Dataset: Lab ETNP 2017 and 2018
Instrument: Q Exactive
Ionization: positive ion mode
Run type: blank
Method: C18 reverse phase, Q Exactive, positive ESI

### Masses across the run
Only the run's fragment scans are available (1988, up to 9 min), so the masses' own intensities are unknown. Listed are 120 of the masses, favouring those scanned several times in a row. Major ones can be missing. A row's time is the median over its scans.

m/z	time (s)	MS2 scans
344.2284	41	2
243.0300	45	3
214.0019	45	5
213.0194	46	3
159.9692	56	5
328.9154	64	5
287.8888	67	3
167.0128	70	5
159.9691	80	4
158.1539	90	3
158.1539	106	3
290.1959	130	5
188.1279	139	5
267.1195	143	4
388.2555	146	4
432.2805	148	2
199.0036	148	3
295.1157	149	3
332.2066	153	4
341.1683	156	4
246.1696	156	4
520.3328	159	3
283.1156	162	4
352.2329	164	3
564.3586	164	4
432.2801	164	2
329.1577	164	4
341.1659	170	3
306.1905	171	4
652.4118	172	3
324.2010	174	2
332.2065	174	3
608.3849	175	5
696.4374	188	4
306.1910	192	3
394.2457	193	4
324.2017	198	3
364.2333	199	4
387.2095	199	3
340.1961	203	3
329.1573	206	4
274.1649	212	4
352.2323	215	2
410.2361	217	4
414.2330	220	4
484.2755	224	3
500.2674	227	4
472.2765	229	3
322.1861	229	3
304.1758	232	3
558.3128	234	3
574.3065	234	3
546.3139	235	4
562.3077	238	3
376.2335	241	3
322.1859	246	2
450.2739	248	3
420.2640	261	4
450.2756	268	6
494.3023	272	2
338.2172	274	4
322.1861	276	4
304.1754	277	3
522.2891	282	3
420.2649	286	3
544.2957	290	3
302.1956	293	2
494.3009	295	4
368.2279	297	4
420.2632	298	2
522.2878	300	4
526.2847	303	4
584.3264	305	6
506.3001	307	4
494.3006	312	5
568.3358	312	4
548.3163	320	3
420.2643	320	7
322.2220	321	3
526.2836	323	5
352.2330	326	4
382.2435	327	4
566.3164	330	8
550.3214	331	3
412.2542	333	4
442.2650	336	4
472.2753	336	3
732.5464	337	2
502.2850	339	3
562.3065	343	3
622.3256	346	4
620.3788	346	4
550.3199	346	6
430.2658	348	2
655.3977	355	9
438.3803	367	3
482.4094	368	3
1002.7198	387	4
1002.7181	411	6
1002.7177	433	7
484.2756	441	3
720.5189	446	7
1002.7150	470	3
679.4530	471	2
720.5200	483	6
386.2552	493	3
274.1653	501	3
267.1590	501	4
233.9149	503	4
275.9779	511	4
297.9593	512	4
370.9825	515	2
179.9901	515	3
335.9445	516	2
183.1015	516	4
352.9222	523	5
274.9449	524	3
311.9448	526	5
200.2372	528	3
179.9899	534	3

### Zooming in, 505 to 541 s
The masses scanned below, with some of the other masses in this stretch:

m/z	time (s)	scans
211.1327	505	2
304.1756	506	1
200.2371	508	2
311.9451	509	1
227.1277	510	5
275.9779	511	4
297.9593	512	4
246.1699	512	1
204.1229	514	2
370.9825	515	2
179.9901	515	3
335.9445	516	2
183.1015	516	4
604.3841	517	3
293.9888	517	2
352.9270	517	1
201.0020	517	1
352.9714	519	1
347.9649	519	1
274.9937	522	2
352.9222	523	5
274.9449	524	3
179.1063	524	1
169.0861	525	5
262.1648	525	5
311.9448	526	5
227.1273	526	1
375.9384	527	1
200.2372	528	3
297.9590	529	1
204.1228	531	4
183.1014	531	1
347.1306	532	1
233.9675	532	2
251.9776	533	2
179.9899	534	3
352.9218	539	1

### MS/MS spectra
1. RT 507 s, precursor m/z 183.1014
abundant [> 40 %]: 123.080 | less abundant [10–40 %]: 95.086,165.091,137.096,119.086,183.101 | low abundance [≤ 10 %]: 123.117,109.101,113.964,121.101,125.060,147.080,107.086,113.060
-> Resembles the [M+H]+ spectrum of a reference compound (COc1ccc(OC)c(CCN)c1, m/z 182.1176); the precursor differs by +O -HN. 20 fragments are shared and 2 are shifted. Likely C10H14O3, observed as [M+H]+. Treat the relationship as a lead only.
Peak formulas, by exact mass:
95.086: C7H11+ (loss of C3H4O3)
107.086: C8H11+ (loss of C2H4O3)
109.101: C8H13+ (loss of C2H2O3)
113.060: C6H9O2+ (loss of C4H6O)
119.086: C9H11+ (loss of CH2O2 + H2O)
147.080: C10H11O+ (loss of 2 H2O)
165.091: C10H13O2+ (loss of H2O)
183.101: C10H15O3+ precursor

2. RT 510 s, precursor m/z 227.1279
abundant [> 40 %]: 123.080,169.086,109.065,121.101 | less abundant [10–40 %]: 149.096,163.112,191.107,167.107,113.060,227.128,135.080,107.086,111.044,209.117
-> Composition C12H19O4+; not identified further.
Peak formulas, by exact mass:
107.086: C8H11+
109.065: C7H9O+
111.044: C6H7O2+
113.060: C6H9O2+
135.080: C9H11O+ (loss of C3H8O3)
149.096: C10H13O+ (loss of C2H6O3)
163.112: C11H15O+ (loss of CH2O2 + H2O)
167.107: C10H15O2+ (loss of C2H4O2)
191.107: C12H15O2+ (loss of 2 H2O)
209.117: C12H17O3+ (loss of H2O)
227.128: C12H19O4+ precursor

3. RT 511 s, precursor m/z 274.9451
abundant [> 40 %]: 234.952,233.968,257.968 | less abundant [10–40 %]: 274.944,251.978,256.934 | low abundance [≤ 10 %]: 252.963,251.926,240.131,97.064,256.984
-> Reads as inorganic or metal-containing ion.

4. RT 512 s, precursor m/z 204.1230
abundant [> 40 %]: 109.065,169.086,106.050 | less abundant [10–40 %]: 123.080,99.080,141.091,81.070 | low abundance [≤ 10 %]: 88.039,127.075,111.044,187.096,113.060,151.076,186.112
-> Composition C9H18NO4+; not identified further.
Peak formulas, by exact mass:
81.070: C6H9+
99.080: C6H11O+
109.065: C7H9O+
111.044: C6H7O2+
187.096: C9H15O4+ (loss of NH3)

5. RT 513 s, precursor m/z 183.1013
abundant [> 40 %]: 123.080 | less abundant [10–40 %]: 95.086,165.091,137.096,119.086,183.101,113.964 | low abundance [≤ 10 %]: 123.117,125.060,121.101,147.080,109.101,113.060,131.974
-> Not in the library, but it fragments like a known compound (COc1ccc(OC)c(CCN)c1) offset by +0.9840 = +O -HN. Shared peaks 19, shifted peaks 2. Formula C10H14O3, [M+H]+. The scaffold is a hypothesis.
Peak formulas, by exact mass:
95.086: C7H11+ (loss of C3H4O3)
109.101: C8H13+ (loss of C2H2O3)
113.060: C6H9O2+ (loss of C4H6O)
119.086: C9H11+ (loss of CH2O2 + H2O)
147.080: C10H11O+ (loss of 2 H2O)
165.091: C10H13O2+ (loss of H2O)
183.101: C10H15O3+ precursor

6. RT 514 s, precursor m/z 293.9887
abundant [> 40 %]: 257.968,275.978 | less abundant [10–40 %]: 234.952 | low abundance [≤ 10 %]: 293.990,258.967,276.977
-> Reads as inorganic or metal-containing ion.

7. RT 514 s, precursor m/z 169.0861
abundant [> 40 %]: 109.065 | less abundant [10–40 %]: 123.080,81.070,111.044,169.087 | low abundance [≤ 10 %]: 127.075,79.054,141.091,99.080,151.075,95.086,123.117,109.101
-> Composition C9H13O3+; not identified further.
Peak formulas, by exact mass:
79.054: C6H7+ (loss of C3H6O3)
81.070: C6H9+ (loss of C3H4O3)
109.065: C7H9O+ (loss of C2H4O2)
111.044: C6H7O2+ (loss of C3H6O)

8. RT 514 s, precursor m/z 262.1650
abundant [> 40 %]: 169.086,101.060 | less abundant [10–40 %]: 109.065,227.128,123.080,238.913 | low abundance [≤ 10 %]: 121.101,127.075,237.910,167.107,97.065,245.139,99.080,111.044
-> Likely formula C12H20O5 ([M+NH4]+, ion C12H24NO5+).
Peak formulas, by exact mass:
97.065: C6H9O+
99.080: C6H11O+
101.060: C5H9O2+
109.065: C7H9O+
111.044: C6H7O2+
167.107: C10H15O2+
227.128: C12H19O4+ (loss of H2O + NH3)
245.139: C12H21O5+ (loss of NH3)

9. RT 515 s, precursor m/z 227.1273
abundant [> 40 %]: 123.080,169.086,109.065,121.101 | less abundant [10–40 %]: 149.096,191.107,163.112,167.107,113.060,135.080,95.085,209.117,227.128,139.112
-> Composition C12H19O4+; not identified further.
Peak formulas, by exact mass:
95.085: C7H11+
109.065: C7H9O+
113.060: C6H9O2+
135.080: C9H11O+ (loss of C3H8O3)
139.112: C9H15O+ (loss of C3H4O3)
149.096: C10H13O+ (loss of C2H6O3)
163.112: C11H15O+ (loss of CH2O2 + H2O)
167.107: C10H15O2+ (loss of C2H4O2)
191.107: C12H15O2+ (loss of 2 H2O)
209.117: C12H17O3+ (loss of H2O)
227.128: C12H19O4+ precursor

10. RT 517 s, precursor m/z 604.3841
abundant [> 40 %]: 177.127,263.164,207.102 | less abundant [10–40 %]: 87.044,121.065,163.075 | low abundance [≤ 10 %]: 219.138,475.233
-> [M+NH4]+ of C34H50O8, probably Cc1cc(CCC(=O)OCCOCCOCCOC(=O)CCc2cc(C)c(O)c(C(C)(C)C)c2)cc(C(C)(C)C)c1O. Likely class: Benzene and substituted derivatives.
Candidates for C34H50O8 [M+NH4]+, with the chance of each:
Cc1cc(CCC(=O)OCCOCCOCCOC(=O)CCc2cc(C)c(O)c(C(C)(C)C)c2)cc(C(C)(C)C)c1O, p=0.72
other, p=0.28
Peak formulas, by exact mass:
87.044: C4H7O2+
121.065: C8H9O+
163.075: C10H11O2+
177.127: C12H17O+ from *Cc1cc(C)c(O)c(C(C)(C)C)c1
207.102: C12H15O3+
219.138: C14H19O2+ from *C(=O)CCc1cc(C)c(O)c(C(C)(C)C)c1
263.164: C16H23O3+ from *CCOC(=O)CCc1cc(C)c(O)c(C(C)(C)C)c1

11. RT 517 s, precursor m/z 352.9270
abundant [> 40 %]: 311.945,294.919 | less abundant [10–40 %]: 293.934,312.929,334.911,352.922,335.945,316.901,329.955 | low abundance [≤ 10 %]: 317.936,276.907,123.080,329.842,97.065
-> Reads as inorganic or metal-containing ion.

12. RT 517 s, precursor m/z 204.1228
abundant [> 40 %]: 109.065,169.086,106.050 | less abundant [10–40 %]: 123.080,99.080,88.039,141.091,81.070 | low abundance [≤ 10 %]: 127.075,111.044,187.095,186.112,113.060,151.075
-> Composition C9H18NO4+; not identified further.
Peak formulas, by exact mass:
81.070: C6H9+
99.080: C6H11O+
109.065: C7H9O+
111.044: C6H7O2+

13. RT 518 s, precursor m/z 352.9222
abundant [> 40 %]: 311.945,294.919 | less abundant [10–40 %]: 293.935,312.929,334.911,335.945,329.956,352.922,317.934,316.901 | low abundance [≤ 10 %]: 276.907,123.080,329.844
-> Reads as inorganic or metal-containing ion.

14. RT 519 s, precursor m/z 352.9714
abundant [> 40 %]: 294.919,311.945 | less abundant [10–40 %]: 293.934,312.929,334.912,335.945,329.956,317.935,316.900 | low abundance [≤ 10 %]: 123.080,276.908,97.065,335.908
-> Reads as inorganic or metal-containing ion.

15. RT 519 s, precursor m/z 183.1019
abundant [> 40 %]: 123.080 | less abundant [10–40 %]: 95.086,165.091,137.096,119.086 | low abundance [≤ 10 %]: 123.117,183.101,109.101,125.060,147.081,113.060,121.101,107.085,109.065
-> Level 3: related to the [M+H]+ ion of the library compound, COc1ccc(OC)c(CCN)c1, with +O -HN (+0.9840 Da). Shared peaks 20, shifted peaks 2. So [M+H]+ of C10H14O3. The scaffold is a hypothesis.
Peak formulas, by exact mass:
95.086: C7H11+ (loss of C3H4O3)
107.085: C8H11+ (loss of C2H4O3)
109.065: C7H9O+ (loss of C3H6O2)
109.101: C8H13+ (loss of C2H2O3)
113.060: C6H9O2+ (loss of C4H6O)
119.086: C9H11+ (loss of CH2O2 + H2O)
147.081: C10H11O+ (loss of 2 H2O)
165.091: C10H13O2+ (loss of H2O)
183.101: C10H15O3+ precursor

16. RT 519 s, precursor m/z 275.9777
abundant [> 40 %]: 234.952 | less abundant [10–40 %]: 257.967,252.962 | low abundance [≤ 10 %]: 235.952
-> Reads as inorganic or metal-containing ion.

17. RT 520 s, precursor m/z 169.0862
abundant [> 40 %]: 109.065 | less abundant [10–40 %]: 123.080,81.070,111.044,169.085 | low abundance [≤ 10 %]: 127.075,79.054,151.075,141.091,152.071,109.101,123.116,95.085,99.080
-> Composition C9H13O3+; not identified further.
Peak formulas, by exact mass:
79.054: C6H7+ (loss of C3H6O3)
81.070: C6H9+ (loss of C3H4O3)
109.065: C7H9O+ (loss of C2H4O2)
111.044: C6H7O2+ (loss of C3H6O)

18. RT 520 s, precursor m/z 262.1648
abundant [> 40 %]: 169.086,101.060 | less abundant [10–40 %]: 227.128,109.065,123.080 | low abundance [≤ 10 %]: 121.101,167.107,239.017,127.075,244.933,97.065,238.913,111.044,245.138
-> Likely formula C12H20O5 ([M+NH4]+, ion C12H24NO5+).
Peak formulas, by exact mass:
97.065: C6H9O+
101.060: C5H9O2+
109.065: C7H9O+
111.044: C6H7O2+
167.107: C10H15O2+
227.128: C12H19O4+ (loss of H2O + NH3)
245.138: C12H21O5+ (loss of NH3)

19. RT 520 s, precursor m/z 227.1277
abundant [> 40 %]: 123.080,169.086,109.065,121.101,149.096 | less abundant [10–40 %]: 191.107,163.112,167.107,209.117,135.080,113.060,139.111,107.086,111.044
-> Composition C12H19O4+; not identified further.
Peak formulas, by exact mass:
107.086: C8H11+
109.065: C7H9O+
111.044: C6H7O2+
113.060: C6H9O2+
135.080: C9H11O+ (loss of C3H8O3)
139.111: C9H15O+ (loss of C3H4O3)
149.096: C10H13O+ (loss of C2H6O3)
163.112: C11H15O+ (loss of CH2O2 + H2O)
167.107: C10H15O2+ (loss of C2H4O2)
191.107: C12H15O2+ (loss of 2 H2O)
209.117: C12H17O3+ (loss of H2O)

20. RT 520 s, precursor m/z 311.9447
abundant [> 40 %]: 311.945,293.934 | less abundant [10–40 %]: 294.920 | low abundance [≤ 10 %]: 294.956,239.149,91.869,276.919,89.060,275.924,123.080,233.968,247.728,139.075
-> Reads as inorganic or metal-containing ion.

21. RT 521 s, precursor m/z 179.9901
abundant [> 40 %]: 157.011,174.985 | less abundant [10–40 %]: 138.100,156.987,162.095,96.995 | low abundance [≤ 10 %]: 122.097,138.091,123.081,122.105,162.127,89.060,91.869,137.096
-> Not annotated.

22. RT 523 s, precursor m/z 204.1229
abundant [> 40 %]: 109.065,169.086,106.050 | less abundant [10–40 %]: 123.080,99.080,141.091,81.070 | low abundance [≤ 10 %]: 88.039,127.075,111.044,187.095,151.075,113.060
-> Composition C9H18NO4+; not identified further.
Peak formulas, by exact mass:
81.070: C6H9+
99.080: C6H11O+
109.065: C7H9O+
111.044: C6H7O2+
187.095: C9H15O4+ (loss of NH3)

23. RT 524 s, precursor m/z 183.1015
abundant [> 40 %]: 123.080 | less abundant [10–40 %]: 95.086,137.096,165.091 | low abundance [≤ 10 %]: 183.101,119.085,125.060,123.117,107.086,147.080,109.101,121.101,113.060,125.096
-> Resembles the [M+H]+ spectrum of a known compound (COc1ccc(OC)c(CCN)c1, m/z 182.1176); the precursor differs by +O -HN. (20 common, 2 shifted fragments) Ion C10H15O3+, neutral C10H14O3. The scaffold is a hypothesis.
Peak formulas, by exact mass:
95.086: C7H11+ (loss of C3H4O3)
107.086: C8H11+ (loss of C2H4O3)
109.101: C8H13+ (loss of C2H2O3)
113.060: C6H9O2+ (loss of C4H6O)
119.085: C9H11+ (loss of CH2O2 + H2O)
147.080: C10H11O+ (loss of 2 H2O)
165.091: C10H13O2+ (loss of H2O)
183.101: C10H15O3+ precursor

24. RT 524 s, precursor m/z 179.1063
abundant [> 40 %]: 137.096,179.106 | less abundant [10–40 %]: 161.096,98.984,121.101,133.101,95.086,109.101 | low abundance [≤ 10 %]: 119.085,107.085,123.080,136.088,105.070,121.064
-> Likely formula C11H14O2 ([M+H]+, ion C11H15O2+).
Candidates for C11H14O2 [M+H]+, with the chance of each:
3-acetyl-2,4,4-trimethylcyclohexa-2,5-dien-1-one, CC(=O)C1=C(C)C(=O)C=CC1(C)C, p=0.16
2,6-dimethyl-6-(2-oxopropyl)cyclohexa-2,4-dien-1-one, CC(=O)CC1(C)C=CC=C(C)C1=O, p=0.10
5-acetyl-4,6,6-trimethylcyclohexa-2,4-dien-1-one, CC(=O)C1=C(C)C=CC(=O)C1(C)C, p=0.07
other, p=0.67
Peak formulas, by exact mass:
95.086: C7H11+ (loss of C4H4O2)
105.070: C8H9+ (loss of C3H6O2)
107.085: C8H11+ (loss of C3H4O2)
109.101: C8H13+ (loss of C3H2O2)
119.085: C9H11+ (loss of C2H4O2)
121.064: C8H9O+ (loss of C3H6O)
133.101: C10H13+ (loss of CH2O2)
161.096: C11H13O+ (loss of H2O)
179.106: C11H15O2+ precursor

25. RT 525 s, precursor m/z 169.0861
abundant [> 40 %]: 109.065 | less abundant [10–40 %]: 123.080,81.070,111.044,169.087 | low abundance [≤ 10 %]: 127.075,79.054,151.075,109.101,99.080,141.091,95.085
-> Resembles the [M+H-H2O]+ spectrum of Vanylglycol (COc1cc(C(O)CO)ccc1O, m/z 167.0703); the precursor differs by +H2. 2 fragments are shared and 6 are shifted. That gives C9H13O3+. The link is tentative.
Peak formulas, by exact mass:
79.054: C6H7+ (loss of C3H6O3)
81.070: C6H9+ (loss of C3H4O3)
109.065: C7H9O+ (loss of C2H4O2)
111.044: C6H7O2+ (loss of C3H6O)
151.075: C9H11O2+ (loss of H2O)

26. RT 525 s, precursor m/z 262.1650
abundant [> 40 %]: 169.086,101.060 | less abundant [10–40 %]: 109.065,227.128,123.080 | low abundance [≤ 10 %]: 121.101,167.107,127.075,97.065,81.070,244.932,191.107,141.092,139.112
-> Likely formula C12H20O5 ([M+NH4]+, ion C12H24NO5+).
Peak formulas, by exact mass:
81.070: C6H9+
97.065: C6H9O+
101.060: C5H9O2+
109.065: C7H9O+
167.107: C10H15O2+
191.107: C12H15O2+
227.128: C12H19O4+ (loss of H2O + NH3)

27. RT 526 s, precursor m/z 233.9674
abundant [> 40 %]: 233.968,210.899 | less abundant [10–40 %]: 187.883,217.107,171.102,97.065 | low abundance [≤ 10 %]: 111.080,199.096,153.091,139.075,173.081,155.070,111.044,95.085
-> No confident match or formula.

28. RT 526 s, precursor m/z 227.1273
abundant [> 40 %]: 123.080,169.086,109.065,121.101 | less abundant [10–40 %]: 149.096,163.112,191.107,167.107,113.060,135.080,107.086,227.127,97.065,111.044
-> Composition C12H19O4+; not identified further.
Peak formulas, by exact mass:
97.065: C6H9O+
107.086: C8H11+
109.065: C7H9O+
111.044: C6H7O2+
113.060: C6H9O2+
135.080: C9H11O+ (loss of C3H8O3)
149.096: C10H13O+ (loss of C2H6O3)
163.112: C11H15O+ (loss of CH2O2 + H2O)
167.107: C10H15O2+ (loss of C2H4O2)
191.107: C12H15O2+ (loss of 2 H2O)
227.127: C12H19O4+ precursor

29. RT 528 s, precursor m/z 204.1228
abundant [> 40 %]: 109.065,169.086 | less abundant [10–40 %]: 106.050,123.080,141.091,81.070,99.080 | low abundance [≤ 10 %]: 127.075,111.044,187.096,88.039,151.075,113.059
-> Composition C9H18NO4+; not identified further.
Peak formulas, by exact mass:
81.070: C6H9+
99.080: C6H11O+
109.065: C7H9O+
111.044: C6H7O2+
187.096: C9H15O4+ (loss of NH3)

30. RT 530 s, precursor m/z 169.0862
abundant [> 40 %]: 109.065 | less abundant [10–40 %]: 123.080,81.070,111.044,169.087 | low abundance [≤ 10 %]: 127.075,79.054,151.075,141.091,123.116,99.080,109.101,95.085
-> Composition C9H13O3+; not identified further.
Peak formulas, by exact mass:
79.054: C6H7+ (loss of C3H6O3)
81.070: C6H9+ (loss of C3H4O3)
109.065: C7H9O+ (loss of C2H4O2)
111.044: C6H7O2+ (loss of C3H6O)
151.075: C9H11O2+ (loss of H2O)

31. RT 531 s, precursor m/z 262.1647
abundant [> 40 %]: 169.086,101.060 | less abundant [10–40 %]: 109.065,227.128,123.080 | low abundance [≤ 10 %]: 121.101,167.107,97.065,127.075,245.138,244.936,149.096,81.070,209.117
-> Likely formula C12H20O5 ([M+NH4]+, ion C12H24NO5+).
Peak formulas, by exact mass:
97.065: C6H9O+
101.060: C5H9O2+
109.065: C7H9O+
149.096: C10H13O+
167.107: C10H15O2+
227.128: C12H19O4+ (loss of H2O + NH3)
245.138: C12H21O5+ (loss of NH3)

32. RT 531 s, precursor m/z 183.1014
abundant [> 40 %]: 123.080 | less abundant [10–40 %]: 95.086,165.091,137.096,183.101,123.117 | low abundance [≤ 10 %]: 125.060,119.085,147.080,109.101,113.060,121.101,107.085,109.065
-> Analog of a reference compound (COc1ccc(OC)c(CCN)c1); mass difference +0.9840, +O -HN. (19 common, 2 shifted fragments) Likely C10H14O3, observed as [M+H]+. The formula is firmer than the structure.
Peak formulas, by exact mass:
95.086: C7H11+ (loss of C3H4O3)
107.085: C8H11+ (loss of C2H4O3)
109.065: C7H9O+ (loss of C3H6O2)
109.101: C8H13+ (loss of C2H2O3)
113.060: C6H9O2+ (loss of C4H6O)
119.085: C9H11+ (loss of CH2O2 + H2O)
147.080: C10H11O+ (loss of 2 H2O)
165.091: C10H13O2+ (loss of H2O)
183.101: C10H15O3+ precursor

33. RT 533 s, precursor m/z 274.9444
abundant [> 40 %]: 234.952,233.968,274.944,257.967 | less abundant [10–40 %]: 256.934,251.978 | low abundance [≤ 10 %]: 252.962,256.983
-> Reads as inorganic or metal-containing ion.

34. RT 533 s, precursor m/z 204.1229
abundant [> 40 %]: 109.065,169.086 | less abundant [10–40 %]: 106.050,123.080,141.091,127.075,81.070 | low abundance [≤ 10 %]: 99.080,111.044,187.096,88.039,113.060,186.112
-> Composition C9H18NO4+; not identified further.
Peak formulas, by exact mass:
81.070: C6H9+
99.080: C6H11O+
109.065: C7H9O+
111.044: C6H7O2+
187.096: C9H15O4+ (loss of NH3)

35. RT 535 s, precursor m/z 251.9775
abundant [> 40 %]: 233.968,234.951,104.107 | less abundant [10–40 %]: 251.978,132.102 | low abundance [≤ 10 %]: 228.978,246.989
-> Reads as inorganic or metal-containing ion.

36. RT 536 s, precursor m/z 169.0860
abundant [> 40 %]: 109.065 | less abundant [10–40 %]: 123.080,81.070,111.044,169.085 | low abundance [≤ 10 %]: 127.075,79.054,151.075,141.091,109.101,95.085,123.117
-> Composition C9H13O3+; not identified further.
Peak formulas, by exact mass:
79.054: C6H7+ (loss of C3H6O3)
81.070: C6H9+ (loss of C3H4O3)
109.065: C7H9O+ (loss of C2H4O2)
111.044: C6H7O2+ (loss of C3H6O)

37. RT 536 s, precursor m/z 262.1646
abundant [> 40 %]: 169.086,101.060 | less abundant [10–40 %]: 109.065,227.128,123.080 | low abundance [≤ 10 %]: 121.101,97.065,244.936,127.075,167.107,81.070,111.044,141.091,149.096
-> Likely formula C12H20O5 ([M+NH4]+, ion C12H24NO5+).
Peak formulas, by exact mass:
81.070: C6H9+
97.065: C6H9O+
101.060: C5H9O2+
109.065: C7H9O+
111.044: C6H7O2+
167.107: C10H15O2+
227.128: C12H19O4+ (loss of H2O + NH3)

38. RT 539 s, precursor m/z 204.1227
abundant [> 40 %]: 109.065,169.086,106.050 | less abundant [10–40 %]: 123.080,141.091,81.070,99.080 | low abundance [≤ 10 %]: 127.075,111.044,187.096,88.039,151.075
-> Composition C9H18NO4+; not identified further.
Peak formulas, by exact mass:
81.070: C6H9+
99.080: C6H11O+
109.065: C7H9O+
111.044: C6H7O2+
187.096: C9H15O4+ (loss of NH3)

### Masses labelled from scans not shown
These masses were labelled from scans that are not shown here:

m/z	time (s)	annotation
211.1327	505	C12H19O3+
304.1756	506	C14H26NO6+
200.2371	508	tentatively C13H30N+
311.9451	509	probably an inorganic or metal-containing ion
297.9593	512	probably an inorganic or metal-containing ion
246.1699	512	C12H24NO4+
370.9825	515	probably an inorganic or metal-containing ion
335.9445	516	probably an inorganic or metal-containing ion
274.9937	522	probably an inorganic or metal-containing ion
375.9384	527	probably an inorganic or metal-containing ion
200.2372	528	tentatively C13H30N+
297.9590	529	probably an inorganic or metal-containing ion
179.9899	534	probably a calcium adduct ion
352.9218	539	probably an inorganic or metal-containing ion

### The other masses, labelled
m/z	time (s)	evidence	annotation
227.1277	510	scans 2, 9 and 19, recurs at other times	C12H19O4+ (perhaps background, or a peak's tail)
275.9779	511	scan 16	probably an inorganic or metal-containing ion
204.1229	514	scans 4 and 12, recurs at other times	C9H18NO4+ (perhaps background, or a peak's tail)
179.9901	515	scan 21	unknown
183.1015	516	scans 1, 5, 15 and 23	probably C10H14O3 [M+H]+
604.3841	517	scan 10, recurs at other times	likely Cc1cc(CCC(=O)OCCOCCOCCOC(=O)CCc2cc(C)c(O)c(C(C)(C)C)c2)cc(C(C)(C)C)c1O, C34H50O8 [M+NH4]+, usually a lab contaminant (perhaps background, or a peak's tail)
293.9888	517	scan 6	probably an inorganic or metal-containing ion
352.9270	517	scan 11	probably an inorganic or metal-containing ion
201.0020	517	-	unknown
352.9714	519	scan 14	probably an inorganic or metal-containing ion
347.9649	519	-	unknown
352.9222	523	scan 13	probably an inorganic or metal-containing ion
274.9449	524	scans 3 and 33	probably an inorganic or metal-containing ion
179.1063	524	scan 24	probably C11H14O2 [M+H]+
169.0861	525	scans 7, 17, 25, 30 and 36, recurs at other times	C9H13O3+ (perhaps background, or a peak's tail)
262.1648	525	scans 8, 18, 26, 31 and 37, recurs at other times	probably C12H20O5 [M+NH4]+ (perhaps background, or a peak's tail)
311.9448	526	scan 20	probably an inorganic or metal-containing ion
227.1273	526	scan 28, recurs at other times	C12H19O4+ (perhaps background, or a peak's tail)
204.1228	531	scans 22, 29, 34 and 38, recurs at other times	C9H18NO4+ (perhaps background, or a peak's tail)
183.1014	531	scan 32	probably C10H14O3 [M+H]+
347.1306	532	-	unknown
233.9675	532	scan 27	unknown
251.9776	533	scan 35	probably an inorganic or metal-containing ion